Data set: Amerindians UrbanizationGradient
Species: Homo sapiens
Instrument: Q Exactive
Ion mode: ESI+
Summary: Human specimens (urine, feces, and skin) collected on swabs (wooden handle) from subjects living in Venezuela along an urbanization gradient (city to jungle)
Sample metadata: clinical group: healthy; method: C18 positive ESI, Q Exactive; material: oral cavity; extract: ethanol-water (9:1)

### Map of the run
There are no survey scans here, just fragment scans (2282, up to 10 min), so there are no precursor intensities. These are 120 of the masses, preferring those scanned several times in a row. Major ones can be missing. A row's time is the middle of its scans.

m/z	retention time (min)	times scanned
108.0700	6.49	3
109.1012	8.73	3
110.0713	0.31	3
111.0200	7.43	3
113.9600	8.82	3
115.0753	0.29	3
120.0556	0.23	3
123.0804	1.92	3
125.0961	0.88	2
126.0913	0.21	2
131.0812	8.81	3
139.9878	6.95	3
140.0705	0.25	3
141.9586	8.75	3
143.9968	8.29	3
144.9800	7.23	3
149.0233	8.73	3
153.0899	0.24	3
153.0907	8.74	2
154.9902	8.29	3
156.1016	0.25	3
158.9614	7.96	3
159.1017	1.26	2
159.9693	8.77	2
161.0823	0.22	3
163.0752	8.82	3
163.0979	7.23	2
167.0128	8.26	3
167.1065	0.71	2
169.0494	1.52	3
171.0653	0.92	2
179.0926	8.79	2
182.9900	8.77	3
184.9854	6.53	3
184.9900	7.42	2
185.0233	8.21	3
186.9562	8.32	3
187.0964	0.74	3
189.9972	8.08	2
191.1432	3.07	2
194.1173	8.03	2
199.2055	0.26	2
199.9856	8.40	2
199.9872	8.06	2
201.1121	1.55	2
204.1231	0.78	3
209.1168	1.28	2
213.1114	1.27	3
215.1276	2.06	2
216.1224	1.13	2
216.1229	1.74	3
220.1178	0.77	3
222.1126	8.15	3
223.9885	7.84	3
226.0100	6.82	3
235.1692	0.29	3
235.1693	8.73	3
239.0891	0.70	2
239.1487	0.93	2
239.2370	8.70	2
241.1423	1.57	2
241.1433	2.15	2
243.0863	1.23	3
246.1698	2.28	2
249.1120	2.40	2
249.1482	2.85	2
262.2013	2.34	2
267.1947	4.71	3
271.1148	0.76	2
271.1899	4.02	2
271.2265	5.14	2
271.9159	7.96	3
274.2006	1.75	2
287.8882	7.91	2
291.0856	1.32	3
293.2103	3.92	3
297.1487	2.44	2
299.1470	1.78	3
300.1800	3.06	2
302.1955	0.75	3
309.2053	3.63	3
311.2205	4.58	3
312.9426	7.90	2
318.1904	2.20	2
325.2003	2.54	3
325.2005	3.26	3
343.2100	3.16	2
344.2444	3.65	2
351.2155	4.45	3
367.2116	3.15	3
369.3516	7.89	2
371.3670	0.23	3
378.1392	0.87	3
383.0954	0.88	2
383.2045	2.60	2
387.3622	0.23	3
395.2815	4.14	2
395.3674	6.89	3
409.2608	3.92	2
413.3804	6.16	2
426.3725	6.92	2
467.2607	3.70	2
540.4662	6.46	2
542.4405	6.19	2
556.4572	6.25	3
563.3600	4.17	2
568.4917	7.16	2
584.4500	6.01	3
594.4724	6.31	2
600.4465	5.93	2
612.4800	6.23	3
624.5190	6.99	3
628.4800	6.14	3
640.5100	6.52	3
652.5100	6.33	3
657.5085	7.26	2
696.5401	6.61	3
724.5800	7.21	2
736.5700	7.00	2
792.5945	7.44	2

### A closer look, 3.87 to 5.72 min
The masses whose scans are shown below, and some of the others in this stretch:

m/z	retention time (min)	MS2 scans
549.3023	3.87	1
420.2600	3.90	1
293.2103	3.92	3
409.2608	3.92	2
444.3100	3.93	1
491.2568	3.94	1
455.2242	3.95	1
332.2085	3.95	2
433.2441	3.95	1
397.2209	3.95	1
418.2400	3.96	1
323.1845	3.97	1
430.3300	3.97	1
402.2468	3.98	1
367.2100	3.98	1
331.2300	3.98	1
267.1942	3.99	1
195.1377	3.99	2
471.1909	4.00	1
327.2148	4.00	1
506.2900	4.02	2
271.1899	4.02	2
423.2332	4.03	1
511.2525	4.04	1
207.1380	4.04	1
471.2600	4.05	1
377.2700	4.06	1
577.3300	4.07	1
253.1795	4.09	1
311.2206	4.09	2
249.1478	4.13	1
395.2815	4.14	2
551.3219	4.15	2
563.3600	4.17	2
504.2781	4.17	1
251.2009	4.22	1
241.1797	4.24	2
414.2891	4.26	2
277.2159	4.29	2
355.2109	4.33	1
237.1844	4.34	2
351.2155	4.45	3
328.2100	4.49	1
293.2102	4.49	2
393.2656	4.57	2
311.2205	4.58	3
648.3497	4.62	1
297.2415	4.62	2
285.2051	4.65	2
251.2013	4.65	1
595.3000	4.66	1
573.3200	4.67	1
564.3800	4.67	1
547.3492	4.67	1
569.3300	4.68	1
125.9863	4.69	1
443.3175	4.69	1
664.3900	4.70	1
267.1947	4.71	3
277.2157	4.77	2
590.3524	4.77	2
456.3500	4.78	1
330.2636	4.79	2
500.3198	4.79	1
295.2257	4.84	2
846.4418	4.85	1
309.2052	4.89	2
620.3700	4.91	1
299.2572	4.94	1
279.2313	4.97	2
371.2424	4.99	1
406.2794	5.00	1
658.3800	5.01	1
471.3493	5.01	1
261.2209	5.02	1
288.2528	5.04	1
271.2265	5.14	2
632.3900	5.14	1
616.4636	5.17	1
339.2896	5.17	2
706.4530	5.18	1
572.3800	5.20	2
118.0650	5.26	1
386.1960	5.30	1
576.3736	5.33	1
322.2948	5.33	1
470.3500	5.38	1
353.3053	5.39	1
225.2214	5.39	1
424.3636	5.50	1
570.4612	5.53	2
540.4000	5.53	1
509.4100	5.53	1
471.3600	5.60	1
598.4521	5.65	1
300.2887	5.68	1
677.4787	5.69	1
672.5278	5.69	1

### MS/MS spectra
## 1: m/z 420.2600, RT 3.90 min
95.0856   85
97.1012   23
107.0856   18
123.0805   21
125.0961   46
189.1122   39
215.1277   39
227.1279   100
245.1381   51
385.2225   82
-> Precursor loses H2O + NH3 to 385.2225. Fragment formulas: 385.2225 C20H33O7+, 245.1381 C12H21O5+, 227.1279 C12H19O4+, 95.0856 C7H11+. Best ion formula, uncertain: C20H38NO8+.

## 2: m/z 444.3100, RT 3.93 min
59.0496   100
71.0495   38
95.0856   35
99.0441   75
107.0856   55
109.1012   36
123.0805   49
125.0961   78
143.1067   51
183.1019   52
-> Tentative formulas, best first: C27H42NO4+, score 0.83. Under C27H42NO4+: assigned product ions: 183.1019 C10H15O3+, 143.1067 C8H15O2+, 107.0856 C8H11+, 99.0441 C5H7O2+, 71.0495 C4H7O+, 59.0496 C3H7O+.

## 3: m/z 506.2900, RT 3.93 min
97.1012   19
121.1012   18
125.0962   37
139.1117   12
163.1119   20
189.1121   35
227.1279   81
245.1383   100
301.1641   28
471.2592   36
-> Fragments with one fitting formula: 97.1012 C7H13+.

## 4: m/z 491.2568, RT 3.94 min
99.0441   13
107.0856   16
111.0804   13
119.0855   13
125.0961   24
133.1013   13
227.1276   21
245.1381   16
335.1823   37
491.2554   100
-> Fragments with one fitting formula: 119.0855 C9H11+, 107.0856 C8H11+.

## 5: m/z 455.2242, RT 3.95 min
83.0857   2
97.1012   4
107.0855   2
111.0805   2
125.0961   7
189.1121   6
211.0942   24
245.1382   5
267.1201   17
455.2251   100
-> Fragments: 267.1201 C12H20NaO5+, 245.1382 C12H21O5+, 211.0942 C9H16NaO4+, 189.1121 C9H17O4+, 107.0855 C8H11+, 97.1012 C7H13+. Best ion formula, uncertain: C21H36NaO9+.

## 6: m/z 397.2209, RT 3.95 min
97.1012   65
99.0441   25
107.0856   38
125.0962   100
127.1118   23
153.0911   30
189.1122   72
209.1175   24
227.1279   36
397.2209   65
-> Best ion formula, uncertain: C19H34NaO7+. Another ion of the same compound would help confirm this. Confidence 0.62.

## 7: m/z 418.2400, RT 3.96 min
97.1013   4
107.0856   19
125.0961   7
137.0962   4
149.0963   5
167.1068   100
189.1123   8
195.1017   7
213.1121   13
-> Fragments with one fitting formula: 107.0856 C8H11+.

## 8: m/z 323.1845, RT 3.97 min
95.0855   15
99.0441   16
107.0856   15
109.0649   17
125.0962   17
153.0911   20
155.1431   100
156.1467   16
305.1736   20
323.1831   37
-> Precursor loses H2O to 305.1736. Best ion formula, uncertain: C18H27O5+. This scan alone may not settle the call. Confidence 0.88.

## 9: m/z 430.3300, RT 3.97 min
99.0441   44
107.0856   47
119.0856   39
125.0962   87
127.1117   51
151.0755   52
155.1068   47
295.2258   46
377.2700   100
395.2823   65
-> Tentative formulas, best first: C27H44NO3+, score 0.66. The first would be C27H43NO3 as [M+H]+. Under C27H44NO3+: fragment formulas: 155.1068 C9H15O2+, 151.0755 C9H11O2+, 127.1117 C8H15O+.

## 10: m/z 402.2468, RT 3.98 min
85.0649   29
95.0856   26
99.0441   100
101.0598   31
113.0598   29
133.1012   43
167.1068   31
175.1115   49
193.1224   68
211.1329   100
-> Fragment formulas: 211.1329 C12H19O3+, 193.1224 C12H17O2+, 175.1115 C12H15O+, 99.0441 C5H7O2+. Ion C20H36NO7+, likely [M+NH4]+ of C20H32O7; structure open. Confidence 0.78.

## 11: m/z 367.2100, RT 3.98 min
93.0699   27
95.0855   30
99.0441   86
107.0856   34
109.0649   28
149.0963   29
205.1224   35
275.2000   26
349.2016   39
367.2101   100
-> Best ion formula, uncertain: C20H31O6+. This scan alone may not settle the call. Confidence 0.85.

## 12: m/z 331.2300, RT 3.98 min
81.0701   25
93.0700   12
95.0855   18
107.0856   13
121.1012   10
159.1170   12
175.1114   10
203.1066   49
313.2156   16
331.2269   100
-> Fragments with one fitting formula: 107.0856 C8H11+, 95.0855 C7H11+, 93.0700 C7H9+, 81.0701 C6H9+.

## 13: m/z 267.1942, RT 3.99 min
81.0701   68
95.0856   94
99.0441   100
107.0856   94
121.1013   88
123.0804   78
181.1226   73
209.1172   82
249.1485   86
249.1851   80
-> Ion C16H27O3+, likely [M+H]+ of C16H26O3; structure open. This scan alone may not settle the call. Confidence 0.79.

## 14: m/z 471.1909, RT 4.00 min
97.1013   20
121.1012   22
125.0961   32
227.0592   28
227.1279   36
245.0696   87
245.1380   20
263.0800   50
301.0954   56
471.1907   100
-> Fragments with one fitting formula: 97.1013 C7H13+. Tentative formulas, best first: C28H27N2O5+, score 0.14.

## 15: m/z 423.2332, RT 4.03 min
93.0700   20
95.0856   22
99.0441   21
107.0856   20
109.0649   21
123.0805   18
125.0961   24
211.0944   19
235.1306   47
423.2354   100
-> Ion C21H36NaO7+, likely [M+Na]+ of C21H36O7; structure open. This scan alone may not settle the call. Confidence 0.80.

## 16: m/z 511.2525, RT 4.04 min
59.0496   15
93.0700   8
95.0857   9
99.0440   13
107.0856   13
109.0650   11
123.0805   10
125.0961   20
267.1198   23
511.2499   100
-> Fragment formulas: 267.1198 C12H20NaO5+, 59.0496 C3H7O+. Best ion formula, uncertain: C24H40NaO10+. Confidence 0.78.

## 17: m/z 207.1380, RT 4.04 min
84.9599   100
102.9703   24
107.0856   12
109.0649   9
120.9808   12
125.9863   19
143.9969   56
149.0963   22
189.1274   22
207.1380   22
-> Precursor loses H2O to 189.1274. Assigned product ions: 189.1274 C13H17O+, 107.0856 C8H11+. Ion C13H19O2+, likely [M+H]+ of C13H18O2; structure open. Much of the strong signal is not assigned to this ion.

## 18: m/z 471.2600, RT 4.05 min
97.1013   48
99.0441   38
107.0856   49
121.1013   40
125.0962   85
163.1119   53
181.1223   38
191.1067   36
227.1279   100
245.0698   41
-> Fragments: 227.1279 C12H19O4+, 163.1119 C11H15O+. Ion C24H39O9+, likely [M+H]+ of C24H38O9; structure open. Confidence 0.80.

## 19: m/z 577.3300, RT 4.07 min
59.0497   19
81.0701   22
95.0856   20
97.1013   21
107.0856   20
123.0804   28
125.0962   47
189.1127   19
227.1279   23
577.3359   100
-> Fragments with one fitting formula: 107.0856 C8H11+, 97.1013 C7H13+, 95.0856 C7H11+, 81.0701 C6H9+, 59.0497 C3H7O+. Tentative formulas, best first: C39H45O4+, score 0.33.

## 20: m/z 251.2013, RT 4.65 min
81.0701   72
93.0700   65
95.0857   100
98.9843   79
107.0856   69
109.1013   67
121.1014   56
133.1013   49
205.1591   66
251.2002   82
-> Precursor loses C2H6O to 205.1591. Fragment formulas: 107.0856 C8H11+, 95.0857 C7H11+, 81.0701 C6H9+. Ion C16H27O2+, likely [M+H]+ of C16H26O2; structure open. Confidence 0.82.

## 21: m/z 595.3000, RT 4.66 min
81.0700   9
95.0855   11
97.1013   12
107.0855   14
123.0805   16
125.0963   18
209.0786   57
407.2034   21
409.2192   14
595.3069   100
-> Fragments with one fitting formula: 107.0855 C8H11+, 97.1013 C7H13+, 95.0855 C7H11+, 81.0700 C6H9+.

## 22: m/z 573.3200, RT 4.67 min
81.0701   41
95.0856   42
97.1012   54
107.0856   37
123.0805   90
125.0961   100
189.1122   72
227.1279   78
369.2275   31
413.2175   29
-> Tentative formulas, best first: C36H45O6+, score 0.70; C28H49N2O8S+, score 0.18; C31H45N2O8+, score 0.09. Under C36H45O6+: peaks explained: 227.1279 C12H19O4+, 189.1122 C9H17O4+.

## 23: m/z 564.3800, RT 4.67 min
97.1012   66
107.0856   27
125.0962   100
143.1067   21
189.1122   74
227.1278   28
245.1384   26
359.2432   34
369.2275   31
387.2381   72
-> Fragments with one fitting formula: 107.0856 C8H11+, 97.1012 C7H13+.

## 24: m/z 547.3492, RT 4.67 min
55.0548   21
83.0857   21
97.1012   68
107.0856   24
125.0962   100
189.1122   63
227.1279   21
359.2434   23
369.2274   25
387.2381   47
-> Assigned ions: 387.2381 C20H35O7+, 369.2274 C20H33O6+, 359.2434 C19H35O6+, 189.1122 C9H17O4+, 107.0856 C8H11+, 97.1012 C7H13+. Ion C28H51O10+, likely [M+H]+ of C28H50O10; structure open. Confidence 0.84.

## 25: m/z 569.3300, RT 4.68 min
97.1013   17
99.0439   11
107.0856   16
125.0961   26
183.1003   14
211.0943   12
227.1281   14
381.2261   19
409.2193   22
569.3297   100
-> Appears at about the same time as scan 24, and the two masses fit one molecule, C28H50O10, as [M+H]+ there and [M+Na]+ here. The ion is then C28H50NaO10+.

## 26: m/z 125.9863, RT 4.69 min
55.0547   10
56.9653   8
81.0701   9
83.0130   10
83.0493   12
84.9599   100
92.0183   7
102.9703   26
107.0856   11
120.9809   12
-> Unknown.

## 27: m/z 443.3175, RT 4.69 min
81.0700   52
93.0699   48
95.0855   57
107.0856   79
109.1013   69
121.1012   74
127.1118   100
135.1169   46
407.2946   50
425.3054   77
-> Ion formula C28H43O4+; adduct and structure open. This scan alone may not settle the call. Confidence 0.93.

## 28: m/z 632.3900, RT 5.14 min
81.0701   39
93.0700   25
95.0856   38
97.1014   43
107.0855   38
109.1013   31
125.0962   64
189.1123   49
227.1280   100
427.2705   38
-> Fragments with one fitting formula: 109.1013 C8H13+, 107.0855 C8H11+, 97.1014 C7H13+, 95.0856 C7H11+, 81.0701 C6H9+. Tentative formulas, best first: C32H59NO9P+, score 0.12.

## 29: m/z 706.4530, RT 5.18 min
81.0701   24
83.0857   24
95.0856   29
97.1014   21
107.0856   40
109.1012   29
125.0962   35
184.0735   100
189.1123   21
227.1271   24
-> Fragments with one fitting formula: 109.1012 C8H13+, 107.0856 C8H11+, 95.0856 C7H11+, 83.0857 C6H11+, 81.0701 C6H9+. Tentative formulas, best first: C39H64NO10+, score 0.37.

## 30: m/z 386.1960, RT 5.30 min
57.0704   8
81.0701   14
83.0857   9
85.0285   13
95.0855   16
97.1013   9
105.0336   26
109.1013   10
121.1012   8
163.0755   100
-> Tentative formulas, best first: C22H28NO5+, score 0.75. Under C22H28NO5+: fragment formulas: 163.0755 C10H11O2+, 105.0336 C7H5O+, 95.0855 C7H11+, 81.0701 C6H9+.

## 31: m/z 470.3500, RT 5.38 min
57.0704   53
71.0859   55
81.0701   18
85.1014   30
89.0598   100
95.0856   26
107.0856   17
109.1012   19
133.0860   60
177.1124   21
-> Fragments with one fitting formula: 95.0856 C7H11+, 89.0598 C4H9O2+, 85.1014 C6H13+, 71.0859 C5H11+, 57.0704 C4H9+. Tentative formulas, best first: C26H48NO6+, score 0.38.

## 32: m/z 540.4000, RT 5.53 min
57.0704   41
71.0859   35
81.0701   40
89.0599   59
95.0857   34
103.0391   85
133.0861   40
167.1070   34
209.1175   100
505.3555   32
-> Fragments with one fitting formula: 103.0391 C4H7O3+, 89.0599 C4H9O2+, 81.0701 C6H9+, 71.0859 C5H11+, 57.0704 C4H9+. Tentative formulas, best first: C29H54N3O6+, score 0.15; C27H59NO7P+, score 0.08.

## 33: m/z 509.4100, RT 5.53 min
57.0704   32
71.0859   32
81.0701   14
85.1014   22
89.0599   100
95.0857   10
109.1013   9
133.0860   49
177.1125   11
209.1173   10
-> Fragments with one fitting formula: 89.0599 C4H9O2+, 85.1014 C6H13+, 81.0701 C6H9+, 71.0859 C5H11+, 57.0704 C4H9+.

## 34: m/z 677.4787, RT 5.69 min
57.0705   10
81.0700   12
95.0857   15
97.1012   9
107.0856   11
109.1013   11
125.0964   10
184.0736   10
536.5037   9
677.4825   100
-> Fragments with one fitting formula: 109.1013 C8H13+, 107.0856 C8H11+, 95.0857 C7H11+, 81.0700 C6H9+, 57.0705 C4H9+.

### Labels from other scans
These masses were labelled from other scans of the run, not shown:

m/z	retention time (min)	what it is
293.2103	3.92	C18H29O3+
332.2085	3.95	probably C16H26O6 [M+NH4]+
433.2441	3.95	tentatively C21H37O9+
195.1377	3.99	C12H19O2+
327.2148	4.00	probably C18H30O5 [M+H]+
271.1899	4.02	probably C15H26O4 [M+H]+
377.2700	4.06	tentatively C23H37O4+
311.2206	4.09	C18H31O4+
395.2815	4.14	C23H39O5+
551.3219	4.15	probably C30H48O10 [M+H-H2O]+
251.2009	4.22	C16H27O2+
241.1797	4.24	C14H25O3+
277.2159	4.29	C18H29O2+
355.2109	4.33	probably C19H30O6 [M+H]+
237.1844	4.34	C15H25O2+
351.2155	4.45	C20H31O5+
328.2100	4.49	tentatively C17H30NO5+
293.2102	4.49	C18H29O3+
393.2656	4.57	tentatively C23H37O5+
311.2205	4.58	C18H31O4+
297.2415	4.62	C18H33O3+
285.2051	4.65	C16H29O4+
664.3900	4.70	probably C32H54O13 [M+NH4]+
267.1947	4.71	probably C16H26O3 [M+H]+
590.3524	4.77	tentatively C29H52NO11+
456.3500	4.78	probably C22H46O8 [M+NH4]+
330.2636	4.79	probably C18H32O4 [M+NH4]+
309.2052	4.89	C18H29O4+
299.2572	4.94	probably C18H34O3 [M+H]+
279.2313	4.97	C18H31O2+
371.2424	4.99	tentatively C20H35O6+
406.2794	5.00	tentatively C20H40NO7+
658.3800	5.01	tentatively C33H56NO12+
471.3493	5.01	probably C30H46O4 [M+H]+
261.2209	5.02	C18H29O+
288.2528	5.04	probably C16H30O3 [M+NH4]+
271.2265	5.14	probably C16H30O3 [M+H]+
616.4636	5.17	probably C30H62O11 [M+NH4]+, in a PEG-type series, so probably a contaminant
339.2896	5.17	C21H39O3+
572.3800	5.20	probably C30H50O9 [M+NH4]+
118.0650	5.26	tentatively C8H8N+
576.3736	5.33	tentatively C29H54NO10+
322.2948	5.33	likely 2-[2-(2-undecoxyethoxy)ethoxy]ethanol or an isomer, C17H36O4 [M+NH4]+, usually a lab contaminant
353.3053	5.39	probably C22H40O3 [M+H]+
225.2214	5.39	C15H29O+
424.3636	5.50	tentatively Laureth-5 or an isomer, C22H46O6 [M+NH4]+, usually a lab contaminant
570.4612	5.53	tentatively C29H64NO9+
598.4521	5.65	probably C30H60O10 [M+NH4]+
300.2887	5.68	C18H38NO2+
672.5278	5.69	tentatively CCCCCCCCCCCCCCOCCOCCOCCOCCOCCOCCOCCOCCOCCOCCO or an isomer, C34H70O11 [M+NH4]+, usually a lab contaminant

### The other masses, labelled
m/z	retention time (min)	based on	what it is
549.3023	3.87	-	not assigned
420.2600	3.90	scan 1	tentatively C20H38NO8+
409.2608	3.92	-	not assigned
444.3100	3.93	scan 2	not assigned
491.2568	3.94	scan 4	not assigned
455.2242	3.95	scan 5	tentatively C21H36NaO9+
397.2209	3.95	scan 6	tentatively C19H34NaO7+
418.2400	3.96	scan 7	not assigned
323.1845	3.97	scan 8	tentatively C18H27O5+
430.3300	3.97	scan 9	not assigned
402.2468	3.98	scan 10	probably C20H32O7 [M+NH4]+
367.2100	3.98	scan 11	tentatively C20H31O6+
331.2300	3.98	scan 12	not assigned
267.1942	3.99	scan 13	probably C16H26O3 [M+H]+
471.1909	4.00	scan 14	not assigned
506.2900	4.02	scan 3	not assigned
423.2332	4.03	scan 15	probably C21H36O7 [M+Na]+
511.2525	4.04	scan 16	tentatively C24H40NaO10+
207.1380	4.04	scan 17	probably C13H18O2 [M+H]+ (the spectrum may be mixed)
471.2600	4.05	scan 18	probably C24H38O9 [M+H]+
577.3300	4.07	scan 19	not assigned
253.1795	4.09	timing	probably [M+H-H2O]+ of the molecule that gives 271.1899 (C15H26O4)
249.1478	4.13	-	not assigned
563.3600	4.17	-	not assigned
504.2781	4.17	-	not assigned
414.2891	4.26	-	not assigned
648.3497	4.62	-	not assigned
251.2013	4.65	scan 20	probably C16H26O2 [M+H]+
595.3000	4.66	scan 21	not assigned
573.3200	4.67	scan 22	not assigned
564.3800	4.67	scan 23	not assigned
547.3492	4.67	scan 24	probably C28H50O10 [M+H]+
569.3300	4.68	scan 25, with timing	probably [M+Na]+ of the molecule that gives 547.3492 (C28H50O10)
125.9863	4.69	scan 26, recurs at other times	not assigned (perhaps background, or a peak's tail)
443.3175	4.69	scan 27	probably C28H43O4+
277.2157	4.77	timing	probably [M+H-2H2O]+ of the molecule that gives 330.2636 (C18H32O4)
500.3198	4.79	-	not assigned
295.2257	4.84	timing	probably [M+H-H2O]+ of the molecule that gives 330.2636 (C18H32O4)
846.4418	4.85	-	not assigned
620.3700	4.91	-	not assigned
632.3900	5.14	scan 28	not assigned
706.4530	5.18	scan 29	not assigned
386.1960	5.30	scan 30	not assigned
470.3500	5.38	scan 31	not assigned
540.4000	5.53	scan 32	not assigned
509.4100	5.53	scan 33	not assigned
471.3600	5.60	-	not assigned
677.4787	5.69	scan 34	not assigned

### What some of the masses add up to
- At 4.02 min, 2 masses probably come from one molecule, C15H26O4: 271.1899 [M+H]+ and 253.1795 [M+H-H2O]+.
- At 4.67 min, 2 masses probably come from one molecule, C28H50O10: 547.3492 [M+H]+ and 569.3300 [M+Na]+.
- At 4.79 min, 3 masses probably come from one molecule, C18H32O4: 330.2636 [M+NH4]+, 295.2257 [M+H-H2O]+ and 277.2157 [M+H-2H2O]+.